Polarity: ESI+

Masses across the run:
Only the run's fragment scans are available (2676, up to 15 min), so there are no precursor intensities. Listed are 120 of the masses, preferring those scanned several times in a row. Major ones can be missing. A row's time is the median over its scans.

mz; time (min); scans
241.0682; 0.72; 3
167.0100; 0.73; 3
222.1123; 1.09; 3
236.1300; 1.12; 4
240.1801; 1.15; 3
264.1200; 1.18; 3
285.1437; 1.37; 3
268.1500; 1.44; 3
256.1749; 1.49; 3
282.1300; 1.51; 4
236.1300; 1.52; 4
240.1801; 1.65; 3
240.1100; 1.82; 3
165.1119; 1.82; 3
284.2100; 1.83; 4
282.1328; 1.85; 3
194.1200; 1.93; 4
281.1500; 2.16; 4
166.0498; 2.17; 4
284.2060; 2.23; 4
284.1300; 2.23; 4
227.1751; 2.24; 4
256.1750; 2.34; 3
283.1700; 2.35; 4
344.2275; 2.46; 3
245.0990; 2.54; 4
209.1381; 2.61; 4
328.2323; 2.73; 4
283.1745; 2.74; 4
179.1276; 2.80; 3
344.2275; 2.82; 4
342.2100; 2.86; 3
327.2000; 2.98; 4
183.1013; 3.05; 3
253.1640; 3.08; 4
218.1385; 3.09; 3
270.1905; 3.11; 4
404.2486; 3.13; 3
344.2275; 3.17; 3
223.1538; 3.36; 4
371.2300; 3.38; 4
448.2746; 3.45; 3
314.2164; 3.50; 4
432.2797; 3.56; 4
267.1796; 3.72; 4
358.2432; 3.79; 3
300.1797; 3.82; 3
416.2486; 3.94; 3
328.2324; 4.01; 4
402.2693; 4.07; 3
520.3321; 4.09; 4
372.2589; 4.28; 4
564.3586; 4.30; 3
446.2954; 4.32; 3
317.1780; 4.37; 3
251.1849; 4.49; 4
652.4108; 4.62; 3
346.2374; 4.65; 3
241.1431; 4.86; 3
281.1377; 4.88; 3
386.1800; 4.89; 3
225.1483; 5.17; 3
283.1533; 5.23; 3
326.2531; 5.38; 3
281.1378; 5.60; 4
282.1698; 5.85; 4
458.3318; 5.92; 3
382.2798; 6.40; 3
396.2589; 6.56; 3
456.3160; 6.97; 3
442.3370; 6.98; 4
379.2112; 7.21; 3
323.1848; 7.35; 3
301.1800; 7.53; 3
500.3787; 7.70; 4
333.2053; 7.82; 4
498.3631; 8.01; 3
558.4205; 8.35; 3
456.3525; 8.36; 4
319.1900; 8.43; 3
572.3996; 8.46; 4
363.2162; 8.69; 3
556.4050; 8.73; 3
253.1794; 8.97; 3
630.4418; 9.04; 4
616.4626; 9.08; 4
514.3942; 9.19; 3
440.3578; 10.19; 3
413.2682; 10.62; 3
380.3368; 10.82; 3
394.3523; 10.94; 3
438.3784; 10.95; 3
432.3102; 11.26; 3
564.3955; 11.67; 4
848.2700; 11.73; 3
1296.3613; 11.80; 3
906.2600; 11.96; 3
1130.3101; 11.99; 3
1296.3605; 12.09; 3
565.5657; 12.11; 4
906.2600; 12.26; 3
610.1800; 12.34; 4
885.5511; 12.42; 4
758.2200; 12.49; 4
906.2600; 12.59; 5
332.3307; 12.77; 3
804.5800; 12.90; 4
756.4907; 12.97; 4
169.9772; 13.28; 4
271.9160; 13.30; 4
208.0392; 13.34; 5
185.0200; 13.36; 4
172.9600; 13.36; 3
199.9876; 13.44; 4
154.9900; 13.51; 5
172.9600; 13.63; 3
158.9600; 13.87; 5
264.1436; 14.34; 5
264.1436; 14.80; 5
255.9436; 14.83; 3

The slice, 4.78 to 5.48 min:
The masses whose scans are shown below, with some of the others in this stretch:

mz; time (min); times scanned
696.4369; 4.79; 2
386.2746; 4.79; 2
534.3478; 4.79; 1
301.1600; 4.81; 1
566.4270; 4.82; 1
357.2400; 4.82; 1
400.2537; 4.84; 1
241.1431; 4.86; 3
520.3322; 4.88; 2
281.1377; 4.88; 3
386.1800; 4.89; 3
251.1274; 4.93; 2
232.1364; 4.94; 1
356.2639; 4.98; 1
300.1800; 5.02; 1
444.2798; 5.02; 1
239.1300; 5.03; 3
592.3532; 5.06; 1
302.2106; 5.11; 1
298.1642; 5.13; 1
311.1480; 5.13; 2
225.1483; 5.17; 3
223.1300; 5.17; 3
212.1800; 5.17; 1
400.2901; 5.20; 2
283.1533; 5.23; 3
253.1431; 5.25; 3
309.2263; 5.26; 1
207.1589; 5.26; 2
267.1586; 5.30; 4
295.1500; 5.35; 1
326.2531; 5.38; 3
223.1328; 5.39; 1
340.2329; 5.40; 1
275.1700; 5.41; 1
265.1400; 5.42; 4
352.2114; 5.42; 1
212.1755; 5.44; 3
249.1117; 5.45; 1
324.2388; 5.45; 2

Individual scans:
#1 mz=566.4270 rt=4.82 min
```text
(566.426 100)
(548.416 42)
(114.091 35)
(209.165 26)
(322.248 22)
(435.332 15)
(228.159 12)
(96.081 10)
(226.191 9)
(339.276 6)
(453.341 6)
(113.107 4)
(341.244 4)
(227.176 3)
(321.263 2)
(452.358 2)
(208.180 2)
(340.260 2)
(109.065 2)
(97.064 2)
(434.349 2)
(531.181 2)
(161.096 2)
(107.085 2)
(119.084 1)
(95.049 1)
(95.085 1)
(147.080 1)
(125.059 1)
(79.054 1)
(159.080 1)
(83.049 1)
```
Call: Tentatively O=C1CCCCCNC(=O)CCCCCNC(=O)CCCCCNC(=O)CCCCCNC(=O)CCCCCN1 (C30H55N5O5, [M+H]+).
Possible structures for C30H55N5O5 [M+H]+ (probability):
- O=C1CCCCCNC(=O)CCCCCNC(=O)CCCCCNC(=O)CCCCCNC(=O)CCCCCN1, p=0.58
- something else, p=0.42
Fragment ions:
- 566.426 = C30H56N5O5+ (precursor)
- 548.416 = C30H54N5O4+ (H2O lost)
- 453.341 = C24H45N4O4+ (C6H11NO lost)
- 452.358 = C24H46N5O3+ (C6H10O2 lost)
- 435.332 = C24H43N4O3+ (C6H13NO2 lost)
- 434.349 = C24H44N5O2+ (C6H12O3 lost)
- 341.244 = C18H33N2O4+
- 339.276 = C18H35N4O2+
- 322.248 = C18H32N3O2+
- 228.159 = C12H22NO3+
- 227.176 = C12H23N2O2+
- 226.191 = C12H24N3O+
- 209.165 = C12H21N2O+
- 208.180 = C12H22N3+
- 161.096 = C11H13O+
- 114.091 = C6H12NO+
- 113.107 = C6H13N2+
- 109.065 = C7H9O+
- 97.064 = C6H9O+
- 96.081 = C6H10N+

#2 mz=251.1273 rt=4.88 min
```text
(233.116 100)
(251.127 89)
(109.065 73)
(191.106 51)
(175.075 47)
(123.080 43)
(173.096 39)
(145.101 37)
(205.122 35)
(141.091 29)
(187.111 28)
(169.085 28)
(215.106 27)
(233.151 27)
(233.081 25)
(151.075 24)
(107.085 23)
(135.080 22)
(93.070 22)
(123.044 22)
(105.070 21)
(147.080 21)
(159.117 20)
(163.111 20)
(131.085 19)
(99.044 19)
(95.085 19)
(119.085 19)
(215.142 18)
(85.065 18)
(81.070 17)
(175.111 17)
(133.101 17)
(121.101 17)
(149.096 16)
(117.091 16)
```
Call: Composition C14H19O4+; not identified further.
Fragment ions:
- 251.127 = C14H19O4+ (precursor)
- 233.116 = C14H17O3+ (H2O lost)
- 215.106 = C14H15O2+ (2 H2O lost)
- 205.122 = C13H17O2+ (CH2O2 lost)
- 191.106 = C12H15O2+ (C2H4O2 lost)
- 187.111 = C13H15O+ (CH2O2 + H2O lost)
- 175.111 = C12H15O+ (C2H4O3 lost)
- 175.075 = C11H11O2+ (C3H8O2 lost)
- 173.096 = C12H13O+ (C2H6O3 lost)
- 169.085 = C9H13O3+ (C5H6O lost)
- 163.111 = C11H15O+ (C3H4O3 lost)
- 151.075 = C9H11O2+ (C5H8O2 lost)
- 149.096 = C10H13O+ (C4H6O3 lost)
- 147.080 = C10H11O+ (C4H8O3 lost)
- 141.091 = C8H13O2+ (C6H6O2 lost)
- 135.080 = C9H11O+ (C5H8O3 lost)
- 131.085 = C10H11+ (C4H8O4 lost)
- 123.080 = C8H11O+ (C6H8O3 lost)
- 123.044 = C7H7O2+ (C7H12O2 lost)
- 119.085 = C9H11+ (C5H8O4 lost)
- 117.091 = C6H13O2+ (C8H6O2 lost)
- 109.065 = C7H9O+ (C7H10O3 lost)
- 107.085 = C8H11+ (C6H8O4 lost)
- 105.070 = C8H9+ (C6H10O4 lost)
- 99.044 = C5H7O2+ (C9H12O2 lost)
- 95.085 = C7H11+ (C7H8O4 lost)
- 93.070 = C7H9+ (C7H10O4 lost)
- 85.065 = C5H9O+ (C9H10O3 lost)
- 81.070 = C6H9+ (C8H10O4 lost)

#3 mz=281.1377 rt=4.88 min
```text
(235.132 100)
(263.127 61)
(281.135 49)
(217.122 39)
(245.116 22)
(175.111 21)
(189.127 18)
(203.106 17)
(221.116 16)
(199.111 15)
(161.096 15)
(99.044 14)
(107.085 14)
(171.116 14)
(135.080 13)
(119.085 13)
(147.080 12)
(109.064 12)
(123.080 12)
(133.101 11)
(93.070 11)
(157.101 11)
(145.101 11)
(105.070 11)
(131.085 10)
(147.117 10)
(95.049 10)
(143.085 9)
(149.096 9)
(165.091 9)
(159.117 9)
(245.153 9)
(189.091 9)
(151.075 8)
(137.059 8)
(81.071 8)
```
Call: C15H21O5+; most likely C15H20O5 as [M+H]+. No structure assigned.
Fragment ions:
- 281.135 = C15H21O5+ (precursor)
- 263.127 = C15H19O4+ (H2O lost)
- 245.116 = C15H17O3+ (2 H2O lost)
- 235.132 = C14H19O3+ (CH2O2 lost)
- 221.116 = C13H17O3+ (C2H4O2 lost)
- 217.122 = C14H17O2+ (CH2O2 + H2O lost)
- 203.106 = C13H15O2+ (C2H6O3 lost)
- 199.111 = C14H15O+
- 189.127 = C13H17O+ (C2H4O4 lost)
- 189.091 = C12H13O2+ (C3H8O3 lost)
- 175.111 = C12H15O+ (C3H6O4 lost)
- 171.116 = C13H15+ (C2H6O5 lost)
- 165.091 = C10H13O2+ (C5H8O3 lost)
- 161.096 = C11H13O+ (C4H8O4 lost)
- 157.101 = C12H13+ (C3H8O5 lost)
- 151.075 = C9H11O2+ (C6H10O3 lost)
- 149.096 = C10H13O+ (C5H8O4 lost)
- 147.117 = C11H15+ (C4H6O5 lost)
- 147.080 = C10H11O+ (C5H10O4 lost)
- 143.085 = C11H11+ (C4H10O5 lost)
- 137.059 = C8H9O2+ (C7H12O3 lost)
- 135.080 = C9H11O+ (C6H10O4 lost)
- 131.085 = C10H11+ (C5H10O5 lost)
- 123.080 = C8H11O+ (C7H10O4 lost)
- 119.085 = C9H11+ (C6H10O5 lost)
- 109.064 = C7H9O+ (C8H12O4 lost)
- 107.085 = C8H11+ (C7H10O5 lost)
- 105.070 = C8H9+ (C7H12O5 lost)
- 99.044 = C5H7O2+ (C10H14O3 lost)
- 95.049 = C6H7O+ (C9H14O4 lost)
- 93.070 = C7H9+ (C8H12O5 lost)

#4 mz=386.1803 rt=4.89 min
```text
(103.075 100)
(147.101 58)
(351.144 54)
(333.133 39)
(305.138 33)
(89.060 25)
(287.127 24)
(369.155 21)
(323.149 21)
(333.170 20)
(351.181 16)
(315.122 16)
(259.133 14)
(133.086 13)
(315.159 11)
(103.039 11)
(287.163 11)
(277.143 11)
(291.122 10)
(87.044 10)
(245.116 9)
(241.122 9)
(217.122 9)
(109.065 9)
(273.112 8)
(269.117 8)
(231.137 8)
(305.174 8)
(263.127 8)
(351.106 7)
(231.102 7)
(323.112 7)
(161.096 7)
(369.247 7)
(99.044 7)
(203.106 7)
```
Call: C18H28NO8+; most likely C18H24O8 as [M+NH4]+. No structure assigned.
Possible structures for C18H24O8 [M+NH4]+ (probability):
- 2-[3,5,7-tris(carboxymethyl)-1-adamantyl]acetic acid, O=C(O)CC12CC3(CC(=O)O)CC(CC(=O)O)(C1)CC(CC(=O)O)(C2)C3, p=0.07
- CCCC1CC(C(=O)O)=C(C(=O)O)CC(CC)CC(C(=O)O)=C1C(=O)O, p=0.03
- something else, p=0.90
Fragment ions:
- 333.133 = C18H21O6+ (2 H2O + NH3 lost)
- 323.149 = C17H23O6+ (CH5NO2 lost)
- 323.112 = C16H19O7+
- 315.122 = C18H19O5+
- 305.138 = C17H21O5+
- 291.122 = C16H19O5+
- 287.127 = C17H19O4+
- 277.143 = C16H21O4+ (C2H7NO4 lost)
- 273.112 = C16H17O4+
- 269.117 = C17H17O3+
- 263.127 = C15H19O4+ (C3H9NO4 lost)
- 259.133 = C16H19O3+
- 245.116 = C15H17O3+
- 241.122 = C16H17O2+
- 231.137 = C15H19O2+ (C3H9NO6 lost)
- 217.122 = C14H17O2+ (C4H11NO6 lost)
- 203.106 = C13H15O2+ (C5H13NO6 lost)
- 161.096 = C11H13O+
- 147.101 = C7H15O3+
- 109.065 = C7H9O+
- 103.075 = C5H11O2+
- 103.039 = C4H7O3+
- 99.044 = C5H7O2+
- 89.060 = C4H9O2+
- 87.044 = C4H7O2+

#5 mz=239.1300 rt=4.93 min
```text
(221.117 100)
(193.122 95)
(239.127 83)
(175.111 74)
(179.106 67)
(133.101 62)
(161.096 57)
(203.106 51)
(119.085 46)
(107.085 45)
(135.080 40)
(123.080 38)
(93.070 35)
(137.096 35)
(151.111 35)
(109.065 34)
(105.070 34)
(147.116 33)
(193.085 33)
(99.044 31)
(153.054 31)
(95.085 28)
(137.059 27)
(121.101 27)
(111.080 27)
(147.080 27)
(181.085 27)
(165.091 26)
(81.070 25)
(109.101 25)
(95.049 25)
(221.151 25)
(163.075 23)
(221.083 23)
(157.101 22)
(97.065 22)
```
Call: Composition C13H19O4+; not identified further.
Fragment ions:
- 239.127 = C13H19O4+ (precursor)
- 221.117 = C13H17O3+ (H2O lost)
- 203.106 = C13H15O2+ (2 H2O lost)
- 193.122 = C12H17O2+ (CH2O2 lost)
- 193.085 = C11H13O3+ (C2H6O lost)
- 181.085 = C10H13O3+ (C3H6O lost)
- 179.106 = C11H15O2+ (C2H4O2 lost)
- 175.111 = C12H15O+ (CH2O2 + H2O lost)
- 165.091 = C10H13O2+ (C3H6O2 lost)
- 163.075 = C10H11O2+ (C3H8O2 lost)
- 161.096 = C11H13O+ (C2H6O3 lost)
- 157.101 = C12H13+
- 153.054 = C8H9O3+ (C5H10O lost)
- 151.111 = C10H15O+ (C3H4O3 lost)
- 147.116 = C11H15+ (C2H4O4 lost)
- 147.080 = C10H11O+ (C3H8O3 lost)
- 137.096 = C9H13O+ (C4H6O3 lost)
- 137.059 = C8H9O2+ (C5H10O2 lost)
- 135.080 = C9H11O+ (C4H8O3 lost)
- 123.080 = C8H11O+ (C5H8O3 lost)
- 119.085 = C9H11+ (C4H8O4 lost)
- 111.080 = C7H11O+ (C6H8O3 lost)
- 109.101 = C8H13+ (C5H6O4 lost)
- 109.065 = C7H9O+ (C6H10O3 lost)
- 107.085 = C8H11+ (C5H8O4 lost)
- 105.070 = C8H9+ (C5H10O4 lost)
- 99.044 = C5H7O2+ (C8H12O2 lost)
- 97.065 = C6H9O+ (C7H10O3 lost)
- 95.085 = C7H11+ (C6H8O4 lost)
- 95.049 = C6H7O+ (C7H12O3 lost)
- 93.070 = C7H9+ (C6H10O4 lost)
- 81.070 = C6H9+ (C7H10O4 lost)

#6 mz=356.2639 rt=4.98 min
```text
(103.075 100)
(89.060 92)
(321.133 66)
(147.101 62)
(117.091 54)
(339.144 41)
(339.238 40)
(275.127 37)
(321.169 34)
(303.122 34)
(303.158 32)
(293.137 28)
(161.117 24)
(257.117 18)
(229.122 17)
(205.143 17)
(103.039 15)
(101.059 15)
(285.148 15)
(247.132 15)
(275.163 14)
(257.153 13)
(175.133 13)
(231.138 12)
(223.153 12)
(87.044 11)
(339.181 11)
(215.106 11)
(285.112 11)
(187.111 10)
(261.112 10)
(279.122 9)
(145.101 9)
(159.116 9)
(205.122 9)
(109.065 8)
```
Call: C16H38NO7+; most likely C16H34O7 as [M+NH4]+. No structure assigned. Class: Organooxygen compounds.
Fragment ions:
- 339.238 = C16H35O7+ (NH3 lost)
- 223.153 = C10H23O5+ (C6H15NO2 lost)
- 187.111 = C13H15O+
- 175.133 = C9H19O3+
- 161.117 = C8H17O3+
- 147.101 = C7H15O3+
- 117.091 = C6H13O2+
- 109.065 = C7H9O+
- 103.075 = C5H11O2+
- 103.039 = C4H7O3+
- 101.059 = C5H9O2+
- 89.060 = C4H9O2+
- 87.044 = C4H7O2+

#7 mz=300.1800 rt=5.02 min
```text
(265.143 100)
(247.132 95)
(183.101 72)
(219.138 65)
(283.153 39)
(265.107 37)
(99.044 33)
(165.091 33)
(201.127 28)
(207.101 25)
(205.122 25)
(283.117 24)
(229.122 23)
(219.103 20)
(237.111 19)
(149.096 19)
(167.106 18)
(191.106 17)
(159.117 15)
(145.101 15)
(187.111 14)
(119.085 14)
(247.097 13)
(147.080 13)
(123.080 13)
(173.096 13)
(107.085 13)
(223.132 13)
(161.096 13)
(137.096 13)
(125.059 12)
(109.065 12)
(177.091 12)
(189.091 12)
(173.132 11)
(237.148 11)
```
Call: C15H26NO5+; most likely C15H22O5 as [M+NH4]+. No structure assigned.
Fragment ions:
- 283.153 = C15H23O5+ (NH3 lost)
- 265.143 = C15H21O4+ (H2O + NH3 lost)
- 247.132 = C15H19O3+ (2 H2O + NH3 lost)
- 237.148 = C14H21O3+ (CH5NO2 lost)
- 237.111 = C13H17O4+
- 229.122 = C15H17O2+
- 223.132 = C13H19O3+ (C2H7NO2 lost)
- 219.138 = C14H19O2+
- 207.101 = C12H15O3+
- 205.122 = C13H17O2+
- 201.127 = C14H17O+
- 191.106 = C12H15O2+
- 189.091 = C12H13O2+
- 187.111 = C13H15O+
- 183.101 = C10H15O3+ (C5H11NO2 lost)
- 173.132 = C13H17+
- 173.096 = C12H13O+
- 167.106 = C10H15O2+ (C5H11NO3 lost)
- 165.091 = C10H13O2+ (C5H13NO3 lost)
- 161.096 = C11H13O+
- 149.096 = C10H13O+ (C5H13NO4 lost)
- 147.080 = C10H11O+
- 137.096 = C9H13O+ (C6H13NO4 lost)
- 125.059 = C7H9O2+ (C8H17NO3 lost)
- 123.080 = C8H11O+ (C7H15NO4 lost)
- 119.085 = C9H11+ (C6H15NO5 lost)
- 109.065 = C7H9O+ (C8H17NO4 lost)
- 107.085 = C8H11+ (C7H15NO5 lost)
- 99.044 = C5H7O2+

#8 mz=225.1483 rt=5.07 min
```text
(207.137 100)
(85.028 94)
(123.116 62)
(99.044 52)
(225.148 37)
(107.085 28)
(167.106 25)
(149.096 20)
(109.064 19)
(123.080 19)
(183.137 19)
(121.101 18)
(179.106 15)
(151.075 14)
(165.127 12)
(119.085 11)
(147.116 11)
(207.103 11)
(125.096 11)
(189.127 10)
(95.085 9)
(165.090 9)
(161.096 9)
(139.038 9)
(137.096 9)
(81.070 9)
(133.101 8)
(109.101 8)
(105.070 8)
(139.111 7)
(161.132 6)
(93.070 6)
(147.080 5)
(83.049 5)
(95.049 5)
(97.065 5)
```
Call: Composition C13H21O3+; not identified further.
Fragment ions:
- 225.148 = C13H21O3+ (precursor)
- 207.137 = C13H19O2+ (H2O lost)
- 189.127 = C13H17O+ (2 H2O lost)
- 183.137 = C11H19O2+ (C2H2O lost)
- 179.106 = C11H15O2+ (C2H6O lost)
- 167.106 = C10H15O2+ (C3H6O lost)
- 165.127 = C11H17O+ (C2H4O2 lost)
- 165.090 = C10H13O2+ (C3H8O lost)
- 161.132 = C12H17+ (CH2O2 + H2O lost)
- 161.096 = C11H13O+
- 151.075 = C9H11O2+ (C4H10O lost)
- 149.096 = C10H13O+ (C3H8O2 lost)
- 147.116 = C11H15+ (C2H6O3 lost)
- 147.080 = C10H11O+
- 139.111 = C9H15O+ (C4H6O2 lost)
- 139.038 = C7H7O3+ (C6H14 lost)
- 137.096 = C9H13O+ (C4H8O2 lost)
- 125.096 = C8H13O+ (C5H8O2 lost)
- 123.116 = C9H15+ (C4H6O3 lost)
- 123.080 = C8H11O+ (C5H10O2 lost)
- 119.085 = C9H11+ (C4H10O3 lost)
- 109.101 = C8H13+ (C5H8O3 lost)
- 109.064 = C7H9O+ (C6H12O2 lost)
- 107.085 = C8H11+ (C5H10O3 lost)
- 105.070 = C8H9+ (C5H12O3 lost)
- 99.044 = C5H7O2+ (C8H14O lost)
- 97.065 = C6H9O+ (C7H12O2 lost)
- 95.085 = C7H11+ (C6H10O3 lost)
- 95.049 = C6H7O+ (C7H14O2 lost)
- 93.070 = C7H9+ (C6H12O3 lost)
- 85.028 = C4H5O2+ (C9H16O lost)
- 83.049 = C5H7O+ (C8H14O2 lost)
- 81.070 = C6H9+ (C7H12O3 lost)

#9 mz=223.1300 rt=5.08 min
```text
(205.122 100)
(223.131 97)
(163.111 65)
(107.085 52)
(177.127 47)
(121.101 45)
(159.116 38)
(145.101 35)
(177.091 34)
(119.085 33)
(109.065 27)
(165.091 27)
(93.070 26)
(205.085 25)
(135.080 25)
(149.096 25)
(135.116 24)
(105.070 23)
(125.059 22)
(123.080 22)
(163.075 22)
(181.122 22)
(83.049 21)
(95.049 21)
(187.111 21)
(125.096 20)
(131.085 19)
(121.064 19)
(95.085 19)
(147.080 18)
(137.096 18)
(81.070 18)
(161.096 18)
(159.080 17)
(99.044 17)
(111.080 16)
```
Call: Composition C13H19O3+; not identified further.
Fragment ions:
- 223.131 = C13H19O3+ (precursor)
- 205.122 = C13H17O2+ (H2O lost)
- 187.111 = C13H15O+ (2 H2O lost)
- 181.122 = C11H17O2+ (C2H2O lost)
- 177.127 = C12H17O+ (CH2O2 lost)
- 177.091 = C11H13O2+ (C2H6O lost)
- 165.091 = C10H13O2+ (C3H6O lost)
- 163.111 = C11H15O+ (C2H4O2 lost)
- 163.075 = C10H11O2+ (C3H8O lost)
- 161.096 = C11H13O+ (C2H6O2 lost)
- 159.080 = C11H11O+
- 149.096 = C10H13O+ (C3H6O2 lost)
- 147.080 = C10H11O+ (C3H8O2 lost)
- 137.096 = C9H13O+ (C4H6O2 lost)
- 135.116 = C10H15+ (C3H4O3 lost)
- 135.080 = C9H11O+ (C4H8O2 lost)
- 131.085 = C10H11+ (C3H8O3 lost)
- 125.096 = C8H13O+ (C5H6O2 lost)
- 125.059 = C7H9O2+ (C6H10O lost)
- 123.080 = C8H11O+ (C5H8O2 lost)
- 121.064 = C8H9O+ (C5H10O2 lost)
- 119.085 = C9H11+ (C4H8O3 lost)
- 111.080 = C7H11O+ (C6H8O2 lost)
- 109.065 = C7H9O+ (C6H10O2 lost)
- 107.085 = C8H11+ (C5H8O3 lost)
- 105.070 = C8H9+ (C5H10O3 lost)
- 99.044 = C5H7O2+ (C8H12O lost)
- 95.085 = C7H11+ (C6H8O3 lost)
- 95.049 = C6H7O+ (C7H12O2 lost)
- 93.070 = C7H9+ (C6H10O3 lost)
- 83.049 = C5H7O+ (C8H12O2 lost)
- 81.070 = C6H9+ (C7H10O3 lost)

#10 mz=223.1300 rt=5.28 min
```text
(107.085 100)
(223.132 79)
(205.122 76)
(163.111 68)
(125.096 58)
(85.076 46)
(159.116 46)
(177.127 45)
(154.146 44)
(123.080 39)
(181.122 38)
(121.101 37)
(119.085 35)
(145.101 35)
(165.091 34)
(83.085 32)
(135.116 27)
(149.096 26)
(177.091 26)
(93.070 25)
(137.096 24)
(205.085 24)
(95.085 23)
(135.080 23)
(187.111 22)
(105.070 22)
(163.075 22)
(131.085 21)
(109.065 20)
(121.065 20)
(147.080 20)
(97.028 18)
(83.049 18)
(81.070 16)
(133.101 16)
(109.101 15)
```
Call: Composition C13H19O3+; not identified further.
Fragment ions:
- 223.132 = C13H19O3+ (precursor)
- 205.122 = C13H17O2+ (H2O lost)
- 187.111 = C13H15O+ (2 H2O lost)
- 181.122 = C11H17O2+ (C2H2O lost)
- 177.127 = C12H17O+ (CH2O2 lost)
- 177.091 = C11H13O2+ (C2H6O lost)
- 165.091 = C10H13O2+ (C3H6O lost)
- 163.111 = C11H15O+ (C2H4O2 lost)
- 163.075 = C10H11O2+ (C3H8O lost)
- 149.096 = C10H13O+ (C3H6O2 lost)
- 147.080 = C10H11O+ (C3H8O2 lost)
- 137.096 = C9H13O+ (C4H6O2 lost)
- 135.116 = C10H15+ (C3H4O3 lost)
- 135.080 = C9H11O+ (C4H8O2 lost)
- 131.085 = C10H11+ (C3H8O3 lost)
- 125.096 = C8H13O+ (C5H6O2 lost)
- 123.080 = C8H11O+ (C5H8O2 lost)
- 121.065 = C8H9O+ (C5H10O2 lost)
- 119.085 = C9H11+ (C4H8O3 lost)
- 109.101 = C8H13+ (C5H6O3 lost)
- 109.065 = C7H9O+ (C6H10O2 lost)
- 107.085 = C8H11+ (C5H8O3 lost)
- 105.070 = C8H9+ (C5H10O3 lost)
- 97.028 = C5H5O2+ (C8H14O lost)
- 95.085 = C7H11+ (C6H8O3 lost)
- 93.070 = C7H9+ (C6H10O3 lost)
- 83.085 = C6H11+ (C7H8O3 lost)
- 83.049 = C5H7O+ (C8H12O2 lost)
- 81.070 = C6H9+ (C7H10O3 lost)

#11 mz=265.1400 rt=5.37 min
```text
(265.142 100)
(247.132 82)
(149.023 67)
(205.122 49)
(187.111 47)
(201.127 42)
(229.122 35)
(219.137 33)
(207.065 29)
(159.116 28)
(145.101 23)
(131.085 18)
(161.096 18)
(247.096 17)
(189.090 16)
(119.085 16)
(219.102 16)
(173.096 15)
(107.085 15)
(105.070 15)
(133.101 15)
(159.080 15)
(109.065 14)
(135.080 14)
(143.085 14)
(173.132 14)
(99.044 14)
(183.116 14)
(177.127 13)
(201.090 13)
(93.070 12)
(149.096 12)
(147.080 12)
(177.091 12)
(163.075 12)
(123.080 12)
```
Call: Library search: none. Formula: undetermined. Low-mass fragments fit 123.080 C8H11O+, 109.065 C7H9O+, 107.085 C8H11+, 99.044 C5H7O2+, 93.070 C7H9+.

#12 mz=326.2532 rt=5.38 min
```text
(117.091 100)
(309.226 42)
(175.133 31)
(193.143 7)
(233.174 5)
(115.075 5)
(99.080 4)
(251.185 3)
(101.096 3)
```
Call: Tentatively PPG (5), CC(O)COC(C)COC(C)COC(C)COC(C)CO or a related isomer (C15H32O6, [M+NH4]+). Class: Organooxygen compounds.
Possible structures for C15H32O6 [M+NH4]+ (probability):
- PPG (5), CC(O)COC(C)COC(C)COC(C)COC(C)CO, p=0.33
- OCCCOCCCOCCCOCCCOCCCO, p=0.22
- CC(O)COCC(C)OCC(C)OCC(C)OCC(C)O (in silico), p=0.06
- CC(O)COC(C)COCC(C)OCC(C)OCC(C)O, p=0.04
- CC(O)COCC(C)OC(C)COCC(C)OC(C)CO, p=0.03
- something else, p=0.32
Fragment ions:
- 309.226 = C15H33O6+ (NH3 lost)
- 233.174 = C12H25O4+
- 193.143 = C9H21O4+ (C6H15NO2 lost)
- 175.133 = C9H19O3+
- 117.091 = C6H13O2+
- 115.075 = C6H11O2+
- 99.080 = C6H11O+

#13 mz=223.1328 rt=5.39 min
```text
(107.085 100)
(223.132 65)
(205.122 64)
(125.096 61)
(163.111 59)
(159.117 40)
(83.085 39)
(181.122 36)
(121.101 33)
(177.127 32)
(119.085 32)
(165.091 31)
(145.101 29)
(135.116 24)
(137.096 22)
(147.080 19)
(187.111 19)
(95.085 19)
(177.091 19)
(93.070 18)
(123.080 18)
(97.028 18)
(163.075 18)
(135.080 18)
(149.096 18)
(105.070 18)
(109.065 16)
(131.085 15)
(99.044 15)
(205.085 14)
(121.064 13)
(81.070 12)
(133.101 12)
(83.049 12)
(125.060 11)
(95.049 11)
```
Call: Composition C13H19O3+; not identified further.
Fragment ions:
- 223.132 = C13H19O3+ (precursor)
- 205.122 = C13H17O2+ (H2O lost)
- 187.111 = C13H15O+ (2 H2O lost)
- 181.122 = C11H17O2+ (C2H2O lost)
- 177.127 = C12H17O+ (CH2O2 lost)
- 177.091 = C11H13O2+ (C2H6O lost)
- 165.091 = C10H13O2+ (C3H6O lost)
- 163.111 = C11H15O+ (C2H4O2 lost)
- 163.075 = C10H11O2+ (C3H8O lost)
- 149.096 = C10H13O+ (C3H6O2 lost)
- 147.080 = C10H11O+ (C3H8O2 lost)
- 137.096 = C9H13O+ (C4H6O2 lost)
- 135.116 = C10H15+ (C3H4O3 lost)
- 135.080 = C9H11O+ (C4H8O2 lost)
- 131.085 = C10H11+ (C3H8O3 lost)
- 125.096 = C8H13O+ (C5H6O2 lost)
- 125.060 = C7H9O2+ (C6H10O lost)
- 123.080 = C8H11O+ (C5H8O2 lost)
- 121.064 = C8H9O+ (C5H10O2 lost)
- 119.085 = C9H11+ (C4H8O3 lost)
- 109.065 = C7H9O+ (C6H10O2 lost)
- 107.085 = C8H11+ (C5H8O3 lost)
- 105.070 = C8H9+ (C5H10O3 lost)
- 99.044 = C5H7O2+ (C8H12O lost)
- 97.028 = C5H5O2+ (C8H14O lost)
- 95.085 = C7H11+ (C6H8O3 lost)
- 95.049 = C6H7O+ (C7H12O2 lost)
- 93.070 = C7H9+ (C6H10O3 lost)
- 83.085 = C6H11+ (C7H8O3 lost)
- 83.049 = C5H7O+ (C8H12O2 lost)
- 81.070 = C6H9+ (C7H10O3 lost)

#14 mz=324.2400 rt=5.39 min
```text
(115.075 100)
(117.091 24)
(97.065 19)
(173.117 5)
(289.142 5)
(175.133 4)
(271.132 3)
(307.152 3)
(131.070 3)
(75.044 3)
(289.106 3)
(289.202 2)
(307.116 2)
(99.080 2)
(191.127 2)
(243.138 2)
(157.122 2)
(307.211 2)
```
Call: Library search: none. Formula: undetermined. Low-mass fragments fit 117.091 C6H13O2+, 115.075 C6H11O2+, 97.065 C6H9O+.

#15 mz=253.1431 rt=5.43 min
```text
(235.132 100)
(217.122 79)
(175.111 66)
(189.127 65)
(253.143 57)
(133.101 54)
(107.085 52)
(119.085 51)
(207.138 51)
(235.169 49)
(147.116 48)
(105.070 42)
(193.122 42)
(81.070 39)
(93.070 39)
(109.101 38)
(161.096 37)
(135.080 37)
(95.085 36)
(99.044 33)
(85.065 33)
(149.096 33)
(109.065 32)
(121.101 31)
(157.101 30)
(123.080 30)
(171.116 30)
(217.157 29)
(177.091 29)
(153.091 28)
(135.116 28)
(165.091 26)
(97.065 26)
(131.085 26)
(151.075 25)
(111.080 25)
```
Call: Composition C14H21O4+; not identified further.
Fragment ions:
- 253.143 = C14H21O4+ (precursor)
- 235.132 = C14H19O3+ (H2O lost)
- 217.122 = C14H17O2+ (2 H2O lost)
- 207.138 = C13H19O2+ (CH2O2 lost)
- 193.122 = C12H17O2+ (C2H4O2 lost)
- 189.127 = C13H17O+ (CH2O2 + H2O lost)
- 177.091 = C11H13O2+ (C3H8O2 lost)
- 175.111 = C12H15O+ (C2H6O3 lost)
- 171.116 = C13H15+
- 165.091 = C10H13O2+ (C4H8O2 lost)
- 161.096 = C11H13O+ (C3H8O3 lost)
- 157.101 = C12H13+
- 153.091 = C9H13O2+ (C5H8O2 lost)
- 151.075 = C9H11O2+ (C5H10O2 lost)
- 149.096 = C10H13O+ (C4H8O3 lost)
- 147.116 = C11H15+ (C3H6O4 lost)
- 135.116 = C10H15+ (C4H6O4 lost)
- 135.080 = C9H11O+ (C5H10O3 lost)
- 131.085 = C10H11+ (C4H10O4 lost)
- 123.080 = C8H11O+ (C6H10O3 lost)
- 119.085 = C9H11+ (C5H10O4 lost)
- 111.080 = C7H11O+ (C7H10O3 lost)
- 109.101 = C8H13+ (C6H8O4 lost)
- 109.065 = C7H9O+ (C7H12O3 lost)
- 107.085 = C8H11+ (C6H10O4 lost)
- 105.070 = C8H9+ (C6H12O4 lost)
- 99.044 = C5H7O2+ (C9H14O2 lost)
- 97.065 = C6H9O+ (C8H12O3 lost)
- 95.085 = C7H11+ (C7H10O4 lost)
- 93.070 = C7H9+ (C7H12O4 lost)
- 85.065 = C5H9O+ (C9H12O3 lost)
- 81.070 = C6H9+ (C8H12O4 lost)

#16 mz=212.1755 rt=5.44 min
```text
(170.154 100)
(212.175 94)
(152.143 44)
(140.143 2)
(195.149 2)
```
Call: C11H22N3O+; most likely C11H21N3O as [M+H]+. No structure assigned.
Fragment ions:
- 212.175 = C11H22N3O+ (precursor)
- 170.154 = C10H20NO+ (CH2N2 lost)
- 152.143 = C10H18N+ (CH4N2O lost)

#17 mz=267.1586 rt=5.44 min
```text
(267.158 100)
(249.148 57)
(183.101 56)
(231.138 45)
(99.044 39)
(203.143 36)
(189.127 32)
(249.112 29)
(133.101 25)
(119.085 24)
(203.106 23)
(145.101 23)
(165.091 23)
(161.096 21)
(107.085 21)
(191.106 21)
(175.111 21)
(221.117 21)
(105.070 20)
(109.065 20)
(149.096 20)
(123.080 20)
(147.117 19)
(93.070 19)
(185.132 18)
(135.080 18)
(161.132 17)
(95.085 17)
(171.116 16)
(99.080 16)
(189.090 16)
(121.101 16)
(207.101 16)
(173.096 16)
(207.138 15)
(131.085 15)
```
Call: Composition C15H23O4+; not identified further.
Fragment ions:
- 267.158 = C15H23O4+ (precursor)
- 249.148 = C15H21O3+ (H2O lost)
- 231.138 = C15H19O2+ (2 H2O lost)
- 221.117 = C13H17O3+ (C2H6O lost)
- 207.138 = C13H19O2+ (C2H4O2 lost)
- 207.101 = C12H15O3+ (C3H8O lost)
- 203.143 = C14H19O+ (CH2O2 + H2O lost)
- 203.106 = C13H15O2+
- 191.106 = C12H15O2+ (C3H8O2 lost)
- 189.127 = C13H17O+ (C2H6O3 lost)
- 189.090 = C12H13O2+
- 185.132 = C14H17+
- 183.101 = C10H15O3+ (C5H8O lost)
- 175.111 = C12H15O+ (C3H8O3 lost)
- 173.096 = C12H13O+
- 171.116 = C13H15+
- 165.091 = C10H13O2+ (C5H10O2 lost)
- 161.132 = C12H17+ (C3H6O4 lost)
- 161.096 = C11H13O+ (C4H10O3 lost)
- 149.096 = C10H13O+ (C5H10O3 lost)
- 147.117 = C11H15+ (C4H8O4 lost)
- 135.080 = C9H11O+ (C6H12O3 lost)
- 131.085 = C10H11+ (C5H12O4 lost)
- 123.080 = C8H11O+ (C7H12O3 lost)
- 119.085 = C9H11+ (C6H12O4 lost)
- 109.065 = C7H9O+ (C8H14O3 lost)
- 107.085 = C8H11+ (C7H12O4 lost)
- 105.070 = C8H9+ (C7H14O4 lost)
- 99.080 = C6H11O+ (C9H12O3 lost)
- 99.044 = C5H7O2+ (C10H16O2 lost)
- 95.085 = C7H11+ (C8H12O4 lost)
- 93.070 = C7H9+ (C8H14O4 lost)

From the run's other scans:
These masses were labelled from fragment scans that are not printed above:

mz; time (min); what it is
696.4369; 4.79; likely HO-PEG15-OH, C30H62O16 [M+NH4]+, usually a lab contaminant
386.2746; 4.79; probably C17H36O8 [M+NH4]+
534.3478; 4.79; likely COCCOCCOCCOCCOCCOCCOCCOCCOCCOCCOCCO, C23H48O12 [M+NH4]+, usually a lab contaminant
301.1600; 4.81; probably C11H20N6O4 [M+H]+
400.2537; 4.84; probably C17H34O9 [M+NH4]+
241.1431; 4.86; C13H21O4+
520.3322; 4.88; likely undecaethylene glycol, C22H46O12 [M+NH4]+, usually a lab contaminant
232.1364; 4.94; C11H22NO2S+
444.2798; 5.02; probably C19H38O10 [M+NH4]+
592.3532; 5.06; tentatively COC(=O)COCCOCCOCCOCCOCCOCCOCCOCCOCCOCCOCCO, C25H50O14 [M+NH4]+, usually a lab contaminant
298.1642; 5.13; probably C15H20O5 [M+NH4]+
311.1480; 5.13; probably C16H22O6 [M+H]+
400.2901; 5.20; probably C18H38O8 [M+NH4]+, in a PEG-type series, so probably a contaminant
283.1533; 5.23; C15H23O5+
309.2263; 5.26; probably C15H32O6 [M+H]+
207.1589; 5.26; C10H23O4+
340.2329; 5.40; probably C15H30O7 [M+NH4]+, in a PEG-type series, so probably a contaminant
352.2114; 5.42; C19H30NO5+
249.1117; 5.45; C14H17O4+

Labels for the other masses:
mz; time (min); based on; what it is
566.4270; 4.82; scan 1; tentatively O=C1CCCCCNC(=O)CCCCCNC(=O)CCCCCNC(=O)CCCCCNC(=O)CCCCCN1, C30H55N5O5 [M+H]+, usually a lab contaminant
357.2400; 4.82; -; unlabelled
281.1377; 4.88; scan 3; probably C15H20O5 [M+H]+
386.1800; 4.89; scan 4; probably C18H24O8 [M+NH4]+
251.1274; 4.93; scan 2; C14H19O4+
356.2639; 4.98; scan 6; probably C16H34O7 [M+NH4]+, in a PEG-type series, so probably a contaminant
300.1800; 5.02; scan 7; probably C15H22O5 [M+NH4]+
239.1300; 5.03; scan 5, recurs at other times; C13H19O4+ (perhaps background, or a peak's tail)
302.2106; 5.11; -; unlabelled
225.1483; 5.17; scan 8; C13H21O3+
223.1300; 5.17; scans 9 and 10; C13H19O3+
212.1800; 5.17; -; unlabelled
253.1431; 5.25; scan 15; C14H21O4+
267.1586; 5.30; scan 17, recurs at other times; C15H23O4+ (perhaps background, or a peak's tail)
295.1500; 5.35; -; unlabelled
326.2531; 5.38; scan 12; tentatively PPG (5) or an isomer, C15H32O6 [M+NH4]+, usually a lab contaminant
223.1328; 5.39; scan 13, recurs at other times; C13H19O3+ (perhaps background, or a peak's tail)
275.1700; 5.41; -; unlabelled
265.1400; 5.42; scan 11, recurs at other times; unlabelled (perhaps background, or a peak's tail)
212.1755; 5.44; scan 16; probably C11H21N3O [M+H]+
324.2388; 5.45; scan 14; unlabelled